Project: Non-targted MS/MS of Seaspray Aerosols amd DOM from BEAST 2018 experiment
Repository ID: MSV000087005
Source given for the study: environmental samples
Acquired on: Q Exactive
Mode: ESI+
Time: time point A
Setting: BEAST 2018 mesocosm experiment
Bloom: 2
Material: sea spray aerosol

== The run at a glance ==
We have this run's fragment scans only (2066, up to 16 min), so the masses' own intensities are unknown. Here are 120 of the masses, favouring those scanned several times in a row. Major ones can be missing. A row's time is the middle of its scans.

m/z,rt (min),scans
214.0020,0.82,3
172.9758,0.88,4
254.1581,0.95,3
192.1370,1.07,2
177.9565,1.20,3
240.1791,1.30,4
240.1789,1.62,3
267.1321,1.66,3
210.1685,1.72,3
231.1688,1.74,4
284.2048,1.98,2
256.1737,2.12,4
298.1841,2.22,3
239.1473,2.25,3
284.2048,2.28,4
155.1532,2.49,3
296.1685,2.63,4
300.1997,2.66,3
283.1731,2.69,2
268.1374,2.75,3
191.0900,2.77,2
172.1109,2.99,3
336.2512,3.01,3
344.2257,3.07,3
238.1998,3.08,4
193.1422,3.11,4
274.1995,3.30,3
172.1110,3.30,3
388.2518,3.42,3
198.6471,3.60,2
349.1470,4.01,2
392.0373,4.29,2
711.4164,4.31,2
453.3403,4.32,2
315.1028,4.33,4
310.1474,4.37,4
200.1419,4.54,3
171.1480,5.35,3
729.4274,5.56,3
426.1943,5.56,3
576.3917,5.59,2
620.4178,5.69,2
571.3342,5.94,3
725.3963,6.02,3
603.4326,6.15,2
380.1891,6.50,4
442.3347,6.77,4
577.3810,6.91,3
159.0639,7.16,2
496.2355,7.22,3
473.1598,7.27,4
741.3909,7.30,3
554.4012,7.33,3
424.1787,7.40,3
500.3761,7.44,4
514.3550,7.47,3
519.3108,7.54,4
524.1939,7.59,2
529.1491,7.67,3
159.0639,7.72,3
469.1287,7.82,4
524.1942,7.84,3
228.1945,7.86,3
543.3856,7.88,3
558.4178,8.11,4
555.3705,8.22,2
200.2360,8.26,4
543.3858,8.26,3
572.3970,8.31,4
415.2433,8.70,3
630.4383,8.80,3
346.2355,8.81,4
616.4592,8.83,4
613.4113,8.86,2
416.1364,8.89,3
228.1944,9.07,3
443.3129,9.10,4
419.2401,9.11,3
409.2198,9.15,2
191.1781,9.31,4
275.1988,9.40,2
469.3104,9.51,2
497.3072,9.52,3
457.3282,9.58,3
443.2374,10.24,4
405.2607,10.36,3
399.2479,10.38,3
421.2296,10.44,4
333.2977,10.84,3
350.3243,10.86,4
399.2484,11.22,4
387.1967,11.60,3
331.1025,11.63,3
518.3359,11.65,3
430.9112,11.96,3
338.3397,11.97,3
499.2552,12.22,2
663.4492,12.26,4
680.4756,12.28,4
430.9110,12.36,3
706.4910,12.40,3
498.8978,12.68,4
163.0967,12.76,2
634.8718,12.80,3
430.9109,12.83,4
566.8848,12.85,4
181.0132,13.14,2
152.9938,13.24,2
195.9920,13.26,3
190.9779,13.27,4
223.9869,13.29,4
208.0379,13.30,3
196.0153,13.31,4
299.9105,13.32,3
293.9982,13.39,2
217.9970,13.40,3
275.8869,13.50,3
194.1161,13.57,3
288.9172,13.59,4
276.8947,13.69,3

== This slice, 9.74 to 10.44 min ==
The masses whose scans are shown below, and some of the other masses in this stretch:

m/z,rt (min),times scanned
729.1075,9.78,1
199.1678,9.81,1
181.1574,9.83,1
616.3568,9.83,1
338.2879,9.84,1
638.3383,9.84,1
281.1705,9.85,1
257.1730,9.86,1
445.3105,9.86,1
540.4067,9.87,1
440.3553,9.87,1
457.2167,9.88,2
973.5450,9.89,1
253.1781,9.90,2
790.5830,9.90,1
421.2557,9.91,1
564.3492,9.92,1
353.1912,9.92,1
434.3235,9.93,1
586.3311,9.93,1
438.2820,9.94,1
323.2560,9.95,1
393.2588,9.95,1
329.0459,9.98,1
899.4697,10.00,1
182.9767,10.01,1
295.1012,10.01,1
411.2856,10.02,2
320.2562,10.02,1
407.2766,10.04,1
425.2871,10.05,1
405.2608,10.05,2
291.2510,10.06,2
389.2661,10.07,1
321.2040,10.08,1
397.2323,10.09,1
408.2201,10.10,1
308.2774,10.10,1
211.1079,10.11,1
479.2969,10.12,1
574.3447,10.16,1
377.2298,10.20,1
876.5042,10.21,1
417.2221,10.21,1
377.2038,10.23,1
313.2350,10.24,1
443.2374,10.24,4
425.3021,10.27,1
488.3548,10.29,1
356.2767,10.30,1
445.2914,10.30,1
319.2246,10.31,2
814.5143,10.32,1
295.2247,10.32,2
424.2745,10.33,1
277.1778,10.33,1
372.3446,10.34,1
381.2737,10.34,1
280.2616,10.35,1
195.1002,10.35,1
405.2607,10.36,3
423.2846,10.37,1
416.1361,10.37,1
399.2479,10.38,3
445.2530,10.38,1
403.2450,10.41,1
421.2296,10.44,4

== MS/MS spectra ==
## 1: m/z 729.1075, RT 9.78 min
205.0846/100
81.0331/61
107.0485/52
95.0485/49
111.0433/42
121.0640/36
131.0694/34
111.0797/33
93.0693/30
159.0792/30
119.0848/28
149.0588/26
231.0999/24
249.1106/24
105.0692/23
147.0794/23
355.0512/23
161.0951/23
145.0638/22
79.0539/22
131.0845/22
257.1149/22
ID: Fragments with one fitting formula: 131.0845 C10H11+, 131.0694 C6H11O3+, 121.0640 C8H9O+, 119.0848 C9H11+, 111.0797 C7H11O+, 111.0433 C6H7O2+, 107.0485 C7H7O+, 105.0692 C8H9+, 95.0485 C6H7O+, 93.0693 C7H9+, 81.0331 C5H5O+, 79.0539 C6H7+. Ranked ion formulas (unconfirmed): C29H29O22+, score 0.35; C33H29O17S+, score 0.32. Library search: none.

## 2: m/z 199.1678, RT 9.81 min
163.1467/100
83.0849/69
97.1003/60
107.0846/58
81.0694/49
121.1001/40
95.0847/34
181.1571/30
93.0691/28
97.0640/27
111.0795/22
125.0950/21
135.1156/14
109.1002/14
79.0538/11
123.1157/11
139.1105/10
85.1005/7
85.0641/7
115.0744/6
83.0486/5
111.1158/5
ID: Tentatively 5-Dodecanolide, CCCCCCCC1CCCC(=O)O1 (C12H22O2, [M+H]+).
Ranked candidates for C12H22O2 [M+H]+: 5-Dodecanolide, CCCCCCCC1CCCC(=O)O1, p=0.61 | gamma-Dodecalactone, CCCCCCCCC1CCC(=O)O1, p=0.05 | 7-Hexyloxepan-2-one, CCCCCCC1CCCCC(=O)O1, p=0.05 | other, p=0.29
Peaks: m/z 79.0538 C6H7+ | m/z 81.0694 C6H9+ (C6H14O2 lost) | m/z 83.0486 C5H7O+ (C7H16O lost) | m/z 83.0849 C6H11+ (C6H12O2 lost) | m/z 85.0641 C5H9O+ (C7H14O lost) | m/z 85.1005 C6H13+ (C6H10O2 lost) | m/z 93.0691 C7H9+ | m/z 95.0847 C7H11+ (C5H12O2 lost) | m/z 97.0640 C6H9O+ (C6H14O lost) | m/z 97.1003 C7H13+ (C5H10O2 lost) | m/z 107.0846 C8H11+ | m/z 109.1002 C8H13+ (C4H10O2 lost) | m/z 111.0795 C7H11O+ (C5H12O lost) | m/z 111.1158 C8H15+ (C4H8O2 lost) | m/z 115.0744 C6H11O2+ (C6H12 lost) | m/z 121.1001 C9H13+ | m/z 123.1157 C9H15+ (C3H8O2 lost) | m/z 125.0950 C8H13O+ (C4H10O lost) | m/z 135.1156 C10H15+ | m/z 139.1105 C9H15O+ (C3H8O lost) | m/z 163.1467 C12H19+ (2 H2O lost) | m/z 181.1571 C12H21O+ (H2O lost)

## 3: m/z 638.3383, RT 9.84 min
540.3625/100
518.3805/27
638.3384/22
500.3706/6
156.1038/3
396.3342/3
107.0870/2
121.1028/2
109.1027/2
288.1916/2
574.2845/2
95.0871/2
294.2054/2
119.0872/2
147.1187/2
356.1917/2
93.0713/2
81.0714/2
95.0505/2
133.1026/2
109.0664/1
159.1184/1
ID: Likely formula C31H54NO9P ([M+Na]+, ion C31H54NNaO9P+).
Peaks: m/z 540.3625 C31H51NNaO5+ (H3PO4 lost) | m/z 638.3384 C31H54NNaO9P+ precursor

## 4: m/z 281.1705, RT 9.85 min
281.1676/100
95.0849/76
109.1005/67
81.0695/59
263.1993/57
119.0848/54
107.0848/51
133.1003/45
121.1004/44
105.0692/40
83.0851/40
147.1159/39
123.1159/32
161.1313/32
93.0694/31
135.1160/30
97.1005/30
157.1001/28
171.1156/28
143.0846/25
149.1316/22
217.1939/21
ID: Fragments with one fitting formula: 123.1159 C9H15+, 109.1005 C8H13+, 97.1005 C7H13+, 95.0849 C7H11+, 83.0851 C6H11+, 81.0695 C6H9+. Ranked ion formulas (unconfirmed): C14H26NaO4+, score 0.08. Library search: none.

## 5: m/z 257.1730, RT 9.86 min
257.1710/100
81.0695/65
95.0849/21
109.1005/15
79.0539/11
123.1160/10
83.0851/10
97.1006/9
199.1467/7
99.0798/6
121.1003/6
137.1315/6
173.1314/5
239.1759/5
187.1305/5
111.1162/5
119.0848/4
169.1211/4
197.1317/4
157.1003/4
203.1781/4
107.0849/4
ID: Ranked ion formulas (unconfirmed): C14H25O4+, score 0.68. Assuming C14H25O4+: assigned ions: 173.1314 C13H17+, 169.1211 C10H17O2+, 157.1003 C12H13+, 137.1315 C10H17+, 123.1160 C9H15+, 121.1003 C9H13+, 119.0848 C9H11+, 111.1162 C8H15+, 109.1005 C8H13+, 107.0849 C8H11+, 99.0798 C6H11O+, 97.1006 C7H13+, 95.0849 C7H11+, 83.0851 C6H11+, 81.0695 C6H9+, 79.0539 C6H7+. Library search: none.

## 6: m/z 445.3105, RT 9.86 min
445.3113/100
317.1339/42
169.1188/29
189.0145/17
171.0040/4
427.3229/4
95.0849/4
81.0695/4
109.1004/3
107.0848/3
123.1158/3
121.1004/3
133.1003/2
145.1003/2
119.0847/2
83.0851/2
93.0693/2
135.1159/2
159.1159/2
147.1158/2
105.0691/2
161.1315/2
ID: Ion formula C22H46NaO7+; adduct and structure open. Another ion of the same compound would help confirm this.

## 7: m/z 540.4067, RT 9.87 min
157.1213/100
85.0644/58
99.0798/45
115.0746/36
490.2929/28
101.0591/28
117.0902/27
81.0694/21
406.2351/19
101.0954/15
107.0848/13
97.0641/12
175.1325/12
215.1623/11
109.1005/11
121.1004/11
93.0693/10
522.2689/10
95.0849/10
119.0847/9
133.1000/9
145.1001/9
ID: Best ion formula, uncertain: C27H58NO9+. This spectrum alone may not be enough to confirm it.
Ranked candidates for C27H54O9 [M+NH4]+: CCCCCCCCCC(=O)OCCOCCOCCOCCOCCOCCOCCOC(C)C, p=0.39 | other, p=0.61
Peaks: m/z 81.0694 C6H9+ | m/z 85.0644 C5H9O+ | m/z 93.0693 C7H9+ | m/z 95.0849 C7H11+ | m/z 97.0641 C6H9O+ | m/z 99.0798 C6H11O+ | m/z 101.0591 C5H9O2+ | m/z 101.0954 C6H13O+ | m/z 107.0848 C8H11+ | m/z 109.1005 C8H13+ | m/z 115.0746 C6H11O2+ | m/z 117.0902 C6H13O2+ | m/z 119.0847 C9H11+ | m/z 121.1004 C9H13+ | m/z 133.1000 C10H13+ | m/z 145.1001 C11H13+ | m/z 157.1213 C9H17O2+ | m/z 175.1325 C9H19O3+ | m/z 215.1623 C12H23O3+

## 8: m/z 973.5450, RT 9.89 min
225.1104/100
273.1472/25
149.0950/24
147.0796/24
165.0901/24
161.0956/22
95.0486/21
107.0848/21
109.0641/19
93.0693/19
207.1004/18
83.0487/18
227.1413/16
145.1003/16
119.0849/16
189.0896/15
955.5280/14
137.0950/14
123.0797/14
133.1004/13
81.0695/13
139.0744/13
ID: Fragments with one fitting formula: 165.0901 C10H13O2+, 149.0950 C10H13O+, 145.1003 C11H13+, 139.0744 C8H11O2+, 137.0950 C9H13O+, 133.1004 C10H13+, 123.0797 C8H11O+, 119.0849 C9H11+, 109.0641 C7H9O+, 107.0848 C8H11+, 95.0486 C6H7O+, 93.0693 C7H9+, 83.0487 C5H7O+, 81.0695 C6H9+. No formula scored well. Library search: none.

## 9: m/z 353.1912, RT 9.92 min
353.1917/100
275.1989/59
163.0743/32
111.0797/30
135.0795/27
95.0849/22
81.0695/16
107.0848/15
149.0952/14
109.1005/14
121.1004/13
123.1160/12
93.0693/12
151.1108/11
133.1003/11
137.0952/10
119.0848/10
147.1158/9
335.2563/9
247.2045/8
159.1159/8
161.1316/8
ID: Likely formula C17H30O6 ([M+Na]+, ion C17H30NaO6+). Another ion of the same compound would help confirm this.
Peaks: m/z 81.0695 C6H9+ | m/z 93.0693 C7H9+ | m/z 95.0849 C7H11+ | m/z 107.0848 C8H11+ | m/z 109.1005 C8H13+ | m/z 111.0797 C7H11O+ | m/z 119.0848 C9H11+ | m/z 121.1004 C9H13+ | m/z 123.1160 C9H15+ | m/z 133.1003 C10H13+ | m/z 135.0795 C9H11O+ | m/z 137.0952 C9H13O+ | m/z 147.1158 C11H15+ | m/z 149.0952 C10H13O+ | m/z 151.1108 C10H15O+ | m/z 159.1159 C12H15+ | m/z 161.1316 C12H17+ | m/z 163.0743 C10H11O2+ | m/z 353.1917 C17H30NaO6+ precursor

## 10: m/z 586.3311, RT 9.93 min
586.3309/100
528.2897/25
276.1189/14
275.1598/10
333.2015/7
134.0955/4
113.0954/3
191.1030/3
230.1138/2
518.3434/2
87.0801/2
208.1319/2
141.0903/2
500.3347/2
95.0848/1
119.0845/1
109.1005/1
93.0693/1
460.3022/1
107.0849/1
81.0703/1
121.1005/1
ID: Best ion formula, uncertain: C31H49NNaO8+.
Peaks: m/z 87.0801 C5H11O+ | m/z 93.0693 C7H9+ | m/z 95.0848 C7H11+ | m/z 107.0849 C8H11+ | m/z 109.1005 C8H13+ | m/z 113.0954 C7H13O+ | m/z 119.0845 C9H11+ | m/z 134.0955 C9H12N+ | m/z 141.0903 C8H13O2+ | m/z 191.1030 C10H16NaO2+ | m/z 208.1319 C12H18NO2+ | m/z 230.1138 C12H17NNaO2+ | m/z 275.1598 C15H24NaO3+ | m/z 276.1189 C13H19NNaO4+ | m/z 333.2015 C18H30NaO4+ | m/z 460.3022 C27H42NO5+ (C4H7NaO3 lost) | m/z 500.3347 C30H46NO5+ (CH3NaO3 lost) | m/z 518.3434 C30H48NO6+ (CHNaO2 lost) | m/z 528.2897 C28H43NNaO7+ (C3H6O lost) | m/z 586.3309 C31H49NNaO8+ precursor

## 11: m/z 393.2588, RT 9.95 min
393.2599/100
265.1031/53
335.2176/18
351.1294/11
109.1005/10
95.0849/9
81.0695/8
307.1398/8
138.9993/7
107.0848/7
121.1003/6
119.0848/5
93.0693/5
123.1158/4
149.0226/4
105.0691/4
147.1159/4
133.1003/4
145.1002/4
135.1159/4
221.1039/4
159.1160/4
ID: Best ion formula, uncertain: C21H38NaO5+. May be an in-source fragment.
Peaks: m/z 81.0695 C6H9+ | m/z 93.0693 C7H9+ | m/z 95.0849 C7H11+ | m/z 105.0691 C8H9+ | m/z 107.0848 C8H11+ | m/z 109.1005 C8H13+ | m/z 119.0848 C9H11+ | m/z 121.1003 C9H13+ | m/z 123.1158 C9H15+ | m/z 133.1003 C10H13+ | m/z 135.1159 C10H15+ | m/z 138.9993 C4H4NaO4+ | m/z 145.1002 C11H13+ | m/z 147.1159 C11H15+ | m/z 159.1160 C12H15+ | m/z 265.1031 C12H18NaO5+ (C9H20 lost) | m/z 335.2176 C18H32NaO4+ (C3H6O lost) | m/z 393.2599 C21H38NaO5+ precursor

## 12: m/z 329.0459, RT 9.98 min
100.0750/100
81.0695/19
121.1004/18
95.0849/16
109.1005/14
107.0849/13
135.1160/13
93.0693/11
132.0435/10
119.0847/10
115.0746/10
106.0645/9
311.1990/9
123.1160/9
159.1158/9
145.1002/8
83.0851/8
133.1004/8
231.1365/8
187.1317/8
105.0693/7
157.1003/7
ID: Fragments with one fitting formula: 123.1160 C9H15+, 121.1004 C9H13+, 119.0847 C9H11+, 115.0746 C6H11O2+, 109.1005 C8H13+, 107.0849 C8H11+, 106.0645 C7H8N+, 105.0693 C8H9+, 100.0750 C5H10NO+, 95.0849 C7H11+, 93.0693 C7H9+, 83.0851 C6H11+, 81.0695 C6H9+. No formula scored well. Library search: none.

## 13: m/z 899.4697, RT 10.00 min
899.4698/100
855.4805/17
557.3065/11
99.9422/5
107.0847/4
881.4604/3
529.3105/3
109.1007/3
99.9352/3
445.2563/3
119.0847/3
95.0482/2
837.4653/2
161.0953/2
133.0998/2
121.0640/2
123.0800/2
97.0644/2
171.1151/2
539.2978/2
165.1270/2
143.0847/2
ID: Losses from the precursor: H2O to 881.4604, CO2 to 855.4805. Fragments with one fitting formula: 143.0847 C11H11+, 133.0998 C10H13+, 123.0800 C8H11O+, 121.0640 C8H9O+, 119.0847 C9H11+, 109.1007 C8H13+, 107.0847 C8H11+, 97.0644 C6H9O+, 95.0482 C6H7O+. No formula scored well. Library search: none.

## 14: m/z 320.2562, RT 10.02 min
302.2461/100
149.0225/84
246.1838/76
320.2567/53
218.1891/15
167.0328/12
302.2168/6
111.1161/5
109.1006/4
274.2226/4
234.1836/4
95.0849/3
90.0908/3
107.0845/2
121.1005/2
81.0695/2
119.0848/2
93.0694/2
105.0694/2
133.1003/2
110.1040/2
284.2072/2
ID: Likely formula C20H33NO2 ([M+H]+, ion C20H34NO2+).
Peaks: m/z 109.1006 C8H13+ | m/z 111.1161 C8H15+ | m/z 218.1891 C15H24N+ (C5H10O2 lost) | m/z 246.1838 C16H24NO+ (C4H10O lost) | m/z 302.2461 C20H32NO+ (H2O lost) | m/z 320.2567 C20H34NO2+ precursor

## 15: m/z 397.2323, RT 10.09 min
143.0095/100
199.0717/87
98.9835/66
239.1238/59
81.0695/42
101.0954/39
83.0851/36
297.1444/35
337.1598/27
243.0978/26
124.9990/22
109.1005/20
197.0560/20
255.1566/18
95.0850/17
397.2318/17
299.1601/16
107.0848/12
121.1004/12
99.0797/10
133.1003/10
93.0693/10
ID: Best ion formula, uncertain: C18H38O7P+.
Peaks: m/z 81.0695 C6H9+ | m/z 83.0851 C6H11+ | m/z 93.0693 C7H9+ | m/z 95.0850 C7H11+ | m/z 98.9835 H4O4P+ | m/z 99.0797 C6H11O+ | m/z 101.0954 C6H13O+ | m/z 107.0848 C8H11+ | m/z 109.1005 C8H13+ | m/z 121.1004 C9H13+ | m/z 124.9990 C2H6O4P+ | m/z 133.1003 C10H13+ | m/z 143.0095 C2H8O5P+ | m/z 197.0560 C6H14O5P+ | m/z 199.0717 C6H16O5P+ (C12H22O2 lost) | m/z 243.0978 C8H20O6P+ (C10H18O lost) | m/z 297.1444 C12H26O6P+ (C6H12O lost) | m/z 299.1601 C12H28O6P+ (C6H10O lost) | m/z 397.2318 C18H38O7P+ precursor

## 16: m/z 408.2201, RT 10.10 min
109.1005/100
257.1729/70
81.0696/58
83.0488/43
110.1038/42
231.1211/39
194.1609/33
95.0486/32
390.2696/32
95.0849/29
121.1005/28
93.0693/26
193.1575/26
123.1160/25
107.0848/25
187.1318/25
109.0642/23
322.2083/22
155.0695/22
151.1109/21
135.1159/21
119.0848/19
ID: Ranked ion formulas (unconfirmed): C18H34NO9+, score 0.57. The first would be C18H30O9 as [M+NH4]+. Assuming C18H34NO9+: fragments: 257.1729 C14H25O4+, 231.1211 C11H19O5+, 193.1575 C13H21O+, 187.1318 C10H19O3+, 155.0695 C8H11O3+, 151.1109 C10H15O+, 135.1159 C10H15+, 123.1160 C9H15+, 121.1005 C9H13+, 119.0848 C9H11+, 109.1005 C8H13+, 109.0642 C7H9O+, 107.0848 C8H11+, 95.0849 C7H11+, 95.0486 C6H7O+, 93.0693 C7H9+, 83.0488 C5H7O+, 81.0696 C6H9+. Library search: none.

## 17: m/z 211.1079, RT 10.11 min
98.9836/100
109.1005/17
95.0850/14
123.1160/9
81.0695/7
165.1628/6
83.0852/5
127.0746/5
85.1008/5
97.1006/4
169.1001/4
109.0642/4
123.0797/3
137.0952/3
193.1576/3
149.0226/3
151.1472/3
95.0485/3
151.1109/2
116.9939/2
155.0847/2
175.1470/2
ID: Best ion formula, uncertain: C8H20O4P+.
Peaks: m/z 81.0695 C6H9+ | m/z 83.0852 C6H11+ | m/z 85.1008 C6H13+ (C2H7O4P lost) | m/z 95.0850 C7H11+ | m/z 97.1006 C7H13+ | m/z 98.9836 H4O4P+ (C8H16 lost) | m/z 109.1005 C8H13+

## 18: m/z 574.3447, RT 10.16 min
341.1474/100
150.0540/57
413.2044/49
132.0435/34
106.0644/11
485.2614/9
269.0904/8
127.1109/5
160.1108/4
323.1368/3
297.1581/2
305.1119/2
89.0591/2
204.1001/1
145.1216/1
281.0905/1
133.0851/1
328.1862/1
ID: Best ion formula, uncertain: C31H48N3O7+. Another ion of the same compound would help confirm this.
Peaks: m/z 106.0644 C7H8N+ | m/z 127.1109 C8H15O+ | m/z 132.0435 C8H6NO+ | m/z 150.0540 C8H8NO2+ | m/z 269.0904 C15H13N2O3+ | m/z 341.1474 C19H21N2O4+ | m/z 413.2044 C23H29N2O5+ (C8H19NO2 lost) | m/z 485.2614 C27H37N2O6+ (C4H11NO lost)

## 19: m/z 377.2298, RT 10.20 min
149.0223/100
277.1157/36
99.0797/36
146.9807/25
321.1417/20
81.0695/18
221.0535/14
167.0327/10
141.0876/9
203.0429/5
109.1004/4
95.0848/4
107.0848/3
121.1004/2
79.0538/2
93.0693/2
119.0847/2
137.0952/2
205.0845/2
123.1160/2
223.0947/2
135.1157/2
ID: Likely formula C22H32O5 ([M+H]+, ion C22H33O5+).
Peaks: m/z 81.0695 C6H9+ | m/z 95.0848 C7H11+ | m/z 99.0797 C6H11O+ | m/z 109.1004 C8H13+ | m/z 149.0223 C8H5O3+ | m/z 167.0327 C8H7O4+

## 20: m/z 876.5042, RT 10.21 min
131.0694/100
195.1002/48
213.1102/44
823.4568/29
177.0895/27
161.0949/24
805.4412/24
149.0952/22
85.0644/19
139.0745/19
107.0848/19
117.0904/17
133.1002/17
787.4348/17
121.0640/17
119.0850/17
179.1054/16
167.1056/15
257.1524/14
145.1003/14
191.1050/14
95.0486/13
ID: Tentatively CC1=CC(C)CC2(C)CCC(O2)C23CCC(C)(CC(O2)C2OC(C)(CC2=O)C2OC4(CCCC(O4)C(C)C(=O)OC4CC(C5(O)OCCC(C)C5O)OC4C=C1)CCC2O)O3 or a related isomer (C47H70O14, [M+NH4]+).
Peaks: m/z 85.0644 C5H9O+ | m/z 95.0486 C6H7O+ | m/z 107.0848 C8H11+ | m/z 117.0904 C6H13O2+ | m/z 119.0850 C9H11+ | m/z 121.0640 C8H9O+ | m/z 131.0694 C6H11O3+ | m/z 133.1002 C10H13+ | m/z 139.0745 C8H11O2+ | m/z 145.1003 C11H13+ | m/z 149.0952 C10H13O+ | m/z 161.0949 C11H13O+ | m/z 167.1056 C10H15O2+ | m/z 177.0895 C11H13O2+ | m/z 179.1054 C11H15O2+ | m/z 191.1050 C12H15O2+ | m/z 195.1002 C11H15O3+ | m/z 213.1102 C11H17O4+ | m/z 257.1524 C17H21O2+ | m/z 787.4348 C47H63O10+ | m/z 823.4568 C47H67O12+ (2 H2O + NH3 lost)

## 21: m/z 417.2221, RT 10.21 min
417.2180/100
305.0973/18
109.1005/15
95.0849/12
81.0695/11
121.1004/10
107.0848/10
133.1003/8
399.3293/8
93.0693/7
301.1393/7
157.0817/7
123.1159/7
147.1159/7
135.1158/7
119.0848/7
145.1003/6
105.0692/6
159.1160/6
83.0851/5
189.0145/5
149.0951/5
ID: Fragments with one fitting formula: 159.1160 C12H15+, 149.0951 C10H13O+, 147.1159 C11H15+, 145.1003 C11H13+, 135.1158 C10H15+, 133.1003 C10H13+, 123.1159 C9H15+, 121.1004 C9H13+, 119.0848 C9H11+, 109.1005 C8H13+, 107.0848 C8H11+, 105.0692 C8H9+, 95.0849 C7H11+, 93.0693 C7H9+, 83.0851 C6H11+, 81.0695 C6H9+. Ranked ion formulas (unconfirmed): C22H32F3O4+, score 0.21. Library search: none.

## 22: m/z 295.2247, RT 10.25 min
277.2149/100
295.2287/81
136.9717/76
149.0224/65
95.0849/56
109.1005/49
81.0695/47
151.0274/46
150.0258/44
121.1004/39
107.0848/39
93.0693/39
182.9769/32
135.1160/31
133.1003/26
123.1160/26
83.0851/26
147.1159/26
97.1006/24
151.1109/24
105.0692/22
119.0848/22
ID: Losses from the precursor: H2O to 277.2149. Fragments with one fitting formula: 151.1109 C10H15O+, 147.1159 C11H15+, 135.1160 C10H15+, 133.1003 C10H13+, 123.1160 C9H15+, 121.1004 C9H13+, 119.0848 C9H11+, 109.1005 C8H13+, 107.0848 C8H11+, 105.0692 C8H9+, 97.1006 C7H13+, 95.0849 C7H11+, 93.0693 C7H9+, 83.0851 C6H11+, 81.0695 C6H9+. No formula scored well. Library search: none.

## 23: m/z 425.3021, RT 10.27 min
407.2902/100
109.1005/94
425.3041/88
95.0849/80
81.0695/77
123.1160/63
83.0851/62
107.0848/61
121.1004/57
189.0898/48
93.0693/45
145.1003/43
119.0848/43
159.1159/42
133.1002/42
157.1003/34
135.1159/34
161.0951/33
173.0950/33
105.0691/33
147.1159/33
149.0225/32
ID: Ion formula C28H41O3+; adduct and structure open.
Peaks: m/z 81.0695 C6H9+ | m/z 83.0851 C6H11+ | m/z 93.0693 C7H9+ | m/z 95.0849 C7H11+ | m/z 105.0691 C8H9+ | m/z 107.0848 C8H11+ | m/z 109.1005 C8H13+ | m/z 119.0848 C9H11+ | m/z 121.1004 C9H13+ | m/z 123.1160 C9H15+ | m/z 133.1002 C10H13+ | m/z 135.1159 C10H15+ | m/z 145.1003 C11H13+ | m/z 147.1159 C11H15+ | m/z 149.0225 C8H5O3+ | m/z 157.1003 C12H13+ | m/z 159.1159 C12H15+ | m/z 161.0951 C11H13O+ | m/z 173.0950 C12H13O+ | m/z 189.0898 C12H13O2+ | m/z 425.3041 C28H41O3+ precursor

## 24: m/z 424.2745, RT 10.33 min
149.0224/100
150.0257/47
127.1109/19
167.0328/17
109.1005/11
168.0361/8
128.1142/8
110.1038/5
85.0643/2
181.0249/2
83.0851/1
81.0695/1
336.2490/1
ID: Fragments with one fitting formula: 127.1109 C8H15O+, 109.1005 C8H13+. No formula scored well. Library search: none.

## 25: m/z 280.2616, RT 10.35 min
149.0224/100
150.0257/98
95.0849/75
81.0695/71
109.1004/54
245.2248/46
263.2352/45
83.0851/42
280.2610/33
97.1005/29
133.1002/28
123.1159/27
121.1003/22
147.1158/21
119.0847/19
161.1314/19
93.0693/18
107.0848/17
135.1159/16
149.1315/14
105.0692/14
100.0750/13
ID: Ion formula C18H34NO+; adduct and structure open.
Peaks: m/z 81.0695 C6H9+ (C12H25NO lost) | m/z 83.0851 C6H11+ (C12H23NO lost) | m/z 93.0693 C7H9+ (C11H25NO lost) | m/z 95.0849 C7H11+ (C11H23NO lost) | m/z 97.1005 C7H13+ (C11H21NO lost) | m/z 100.0750 C5H10NO+ (C13H24 lost) | m/z 105.0692 C8H9+ | m/z 107.0848 C8H11+ (C10H23NO lost) | m/z 109.1004 C8H13+ (C10H21NO lost) | m/z 119.0847 C9H11+ | m/z 121.1003 C9H13+ (C9H21NO lost) | m/z 123.1159 C9H15+ (C9H19NO lost) | m/z 133.1002 C10H13+ | m/z 135.1159 C10H15+ (C8H19NO lost) | m/z 147.1158 C11H15+ | m/z 149.1315 C11H17+ (C7H17NO lost) | m/z 245.2248 C18H29+ (H2O + NH3 lost) | m/z 263.2352 C18H31O+ (NH3 lost) | m/z 280.2610 C18H34NO+ precursor

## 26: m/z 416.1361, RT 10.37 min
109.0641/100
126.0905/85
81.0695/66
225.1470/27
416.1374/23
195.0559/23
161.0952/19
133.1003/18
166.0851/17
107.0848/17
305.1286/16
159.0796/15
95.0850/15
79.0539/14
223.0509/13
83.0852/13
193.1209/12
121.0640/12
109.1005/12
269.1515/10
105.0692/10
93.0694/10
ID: Best ion formula, uncertain: C20H28Cl2NO4+.
Peaks: m/z 79.0539 C6H7+ | m/z 81.0695 C6H9+ | m/z 83.0852 C6H11+ | m/z 93.0694 C7H9+ | m/z 95.0850 C7H11+ | m/z 105.0692 C8H9+ | m/z 107.0848 C8H11+ | m/z 109.0641 C7H9O+ | m/z 109.1005 C8H13+ | m/z 121.0640 C8H9O+ | m/z 126.0905 C7H12NO+ | m/z 133.1003 C10H13+ | m/z 159.0796 C11H11O+ | m/z 161.0952 C11H13O+ | m/z 166.0851 C9H12NO2+ | m/z 193.1209 C12H17O2+ | m/z 195.0559 C11H12ClO+ | m/z 223.0509 C12H12ClO2+ (C8H16ClNO2 lost) | m/z 225.1470 C13H21O3+ (C7H7Cl2NO lost) | m/z 269.1515 C18H21O2+ | m/z 305.1286 C18H22ClO2+ (C2H6ClNO2 lost) | m/z 416.1374 C20H28Cl2NO4+ precursor

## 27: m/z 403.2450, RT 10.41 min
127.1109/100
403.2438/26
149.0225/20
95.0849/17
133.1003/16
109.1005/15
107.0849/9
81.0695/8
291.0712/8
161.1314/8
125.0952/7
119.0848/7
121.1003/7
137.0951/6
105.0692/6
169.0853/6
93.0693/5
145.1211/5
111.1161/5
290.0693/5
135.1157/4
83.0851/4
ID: Likely formula C24H34O5 ([M+H]+, ion C24H35O5+).
Peaks: m/z 81.0695 C6H9+ | m/z 83.0851 C6H11+ | m/z 93.0693 C7H9+ | m/z 95.0849 C7H11+ | m/z 105.0692 C8H9+ | m/z 107.0849 C8H11+ | m/z 109.1005 C8H13+ | m/z 111.1161 C8H15+ | m/z 119.0848 C9H11+ | m/z 121.1003 C9H13+ | m/z 125.0952 C8H13O+ | m/z 127.1109 C8H15O+ | m/z 133.1003 C10H13+ | m/z 135.1157 C10H15+ | m/z 137.0951 C9H13O+ | m/z 145.1211 C8H17O2+ | m/z 149.0225 C8H5O3+ | m/z 161.1314 C12H17+ | m/z 169.0853 C9H13O3+ | m/z 403.2438 C24H35O5+ precursor

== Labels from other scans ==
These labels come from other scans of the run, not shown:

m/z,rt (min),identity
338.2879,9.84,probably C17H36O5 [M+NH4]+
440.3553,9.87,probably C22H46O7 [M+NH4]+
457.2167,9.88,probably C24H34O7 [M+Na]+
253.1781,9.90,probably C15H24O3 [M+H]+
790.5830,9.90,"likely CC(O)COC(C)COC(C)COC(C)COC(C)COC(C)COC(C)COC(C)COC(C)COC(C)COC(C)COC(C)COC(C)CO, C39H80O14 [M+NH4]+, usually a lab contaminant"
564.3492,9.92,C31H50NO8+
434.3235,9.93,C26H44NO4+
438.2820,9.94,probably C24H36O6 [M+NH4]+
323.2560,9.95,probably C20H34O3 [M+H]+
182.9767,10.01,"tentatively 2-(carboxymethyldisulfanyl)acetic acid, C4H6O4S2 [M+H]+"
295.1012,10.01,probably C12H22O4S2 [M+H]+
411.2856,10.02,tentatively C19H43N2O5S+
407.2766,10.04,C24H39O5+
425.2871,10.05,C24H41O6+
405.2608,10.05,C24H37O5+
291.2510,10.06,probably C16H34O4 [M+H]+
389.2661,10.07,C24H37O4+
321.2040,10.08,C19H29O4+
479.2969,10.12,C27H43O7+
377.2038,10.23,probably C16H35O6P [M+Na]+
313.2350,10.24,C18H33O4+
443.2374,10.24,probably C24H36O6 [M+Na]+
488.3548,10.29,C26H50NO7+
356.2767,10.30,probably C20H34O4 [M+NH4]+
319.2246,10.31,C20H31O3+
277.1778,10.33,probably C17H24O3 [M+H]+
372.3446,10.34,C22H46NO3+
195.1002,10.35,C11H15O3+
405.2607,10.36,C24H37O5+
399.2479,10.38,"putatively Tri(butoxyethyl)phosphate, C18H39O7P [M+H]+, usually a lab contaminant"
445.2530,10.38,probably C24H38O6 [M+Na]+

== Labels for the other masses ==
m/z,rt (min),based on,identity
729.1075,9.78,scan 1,not assigned
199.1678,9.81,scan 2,"tentatively 5-Dodecanolide, C12H22O2 [M+H]+"
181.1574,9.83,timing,probably [M+H-H2O]+ of the molecule that gives 199.1678 (tentatively 5-Dodecanolide)
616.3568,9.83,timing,probably [M+H]+ of the molecule that gives 638.3383 (C31H54NO9P)
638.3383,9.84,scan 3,probably C31H54NO9P [M+Na]+
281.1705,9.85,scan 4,not assigned
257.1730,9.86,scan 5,not assigned
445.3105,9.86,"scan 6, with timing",probably [M+Na]+ of the molecule that gives 440.3553 (C22H46O7)
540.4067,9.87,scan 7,tentatively C27H58NO9+
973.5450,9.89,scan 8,not assigned
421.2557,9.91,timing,probably [M+H]+ of the molecule that gives 438.2820 (C24H36O6)
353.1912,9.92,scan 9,probably C17H30O6 [M+Na]+
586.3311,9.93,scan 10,tentatively C31H49NNaO8+
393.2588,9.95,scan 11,tentatively C21H38NaO5+
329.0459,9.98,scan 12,not assigned
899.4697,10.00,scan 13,not assigned
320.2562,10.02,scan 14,probably C20H33NO2 [M+H]+
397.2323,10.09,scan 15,tentatively C18H38O7P+
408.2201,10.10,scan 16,not assigned
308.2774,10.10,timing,probably [M+NH4]+ of the molecule that gives 291.2510 (C16H34O4)
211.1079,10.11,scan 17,tentatively C8H20O4P+
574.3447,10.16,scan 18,tentatively C31H48N3O7+
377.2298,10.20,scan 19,probably C22H32O5 [M+H]+
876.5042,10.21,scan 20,"tentatively CC1=CC(C)CC2(C)CCC(O2)C23CCC(C)(CC(O2)C2OC(C)(CC2=O)C2OC4(CCCC(O4)C(C)C(=O)OC4CC(C5(O)OCCC(C)C5O)OC4C=C1)CCC2O)O3 or an isomer, C47H70O14 [M+NH4]+"
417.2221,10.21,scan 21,not assigned
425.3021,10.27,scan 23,C28H41O3+
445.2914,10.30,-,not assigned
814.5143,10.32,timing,"probably [2M+NH4]+ of the molecule that gives 399.2479 (putatively Tri(butoxyethyl)phosphate), usually a lab contaminant"
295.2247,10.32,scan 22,not assigned
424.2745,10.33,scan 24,not assigned
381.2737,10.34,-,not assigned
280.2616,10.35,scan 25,C18H34NO+
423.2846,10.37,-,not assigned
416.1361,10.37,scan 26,tentatively C20H28Cl2NO4+
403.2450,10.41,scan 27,probably C24H34O5 [M+H]+
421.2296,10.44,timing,"probably [M+Na]+ of the molecule that gives 399.2479 (putatively Tri(butoxyethyl)phosphate), usually a lab contaminant"

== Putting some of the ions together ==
- At 9.81 min, 2 masses probably come from one molecule, tentatively 5-Dodecanolide (C12H22O2): 199.1678 [M+H]+ and 181.1574 [M+H-H2O]+.
- At 9.84 min, 2 masses probably come from one molecule, C31H54NO9P: 638.3383 [M+Na]+ and 616.3568 [M+H]+.
- At 9.87 min, 2 masses probably come from one molecule, C22H46O7: 440.3553 [M+NH4]+ and 445.3105 [M+Na]+.
- At 9.94 min, 2 masses probably come from one molecule, C24H36O6: 438.2820 [M+NH4]+ and 421.2557 [M+H]+.
- At 10.06 min, 2 masses probably come from one molecule, C16H34O4: 291.2510 [M+H]+ and 308.2774 [M+NH4]+.
- At 10.38 min, 3 masses probably come from one molecule, putatively Tri(butoxyethyl)phosphate (C18H39O7P), usually a lab contaminant: 399.2479 [M+H]+, 421.2296 [M+Na]+ and 814.5143 [2M+NH4]+.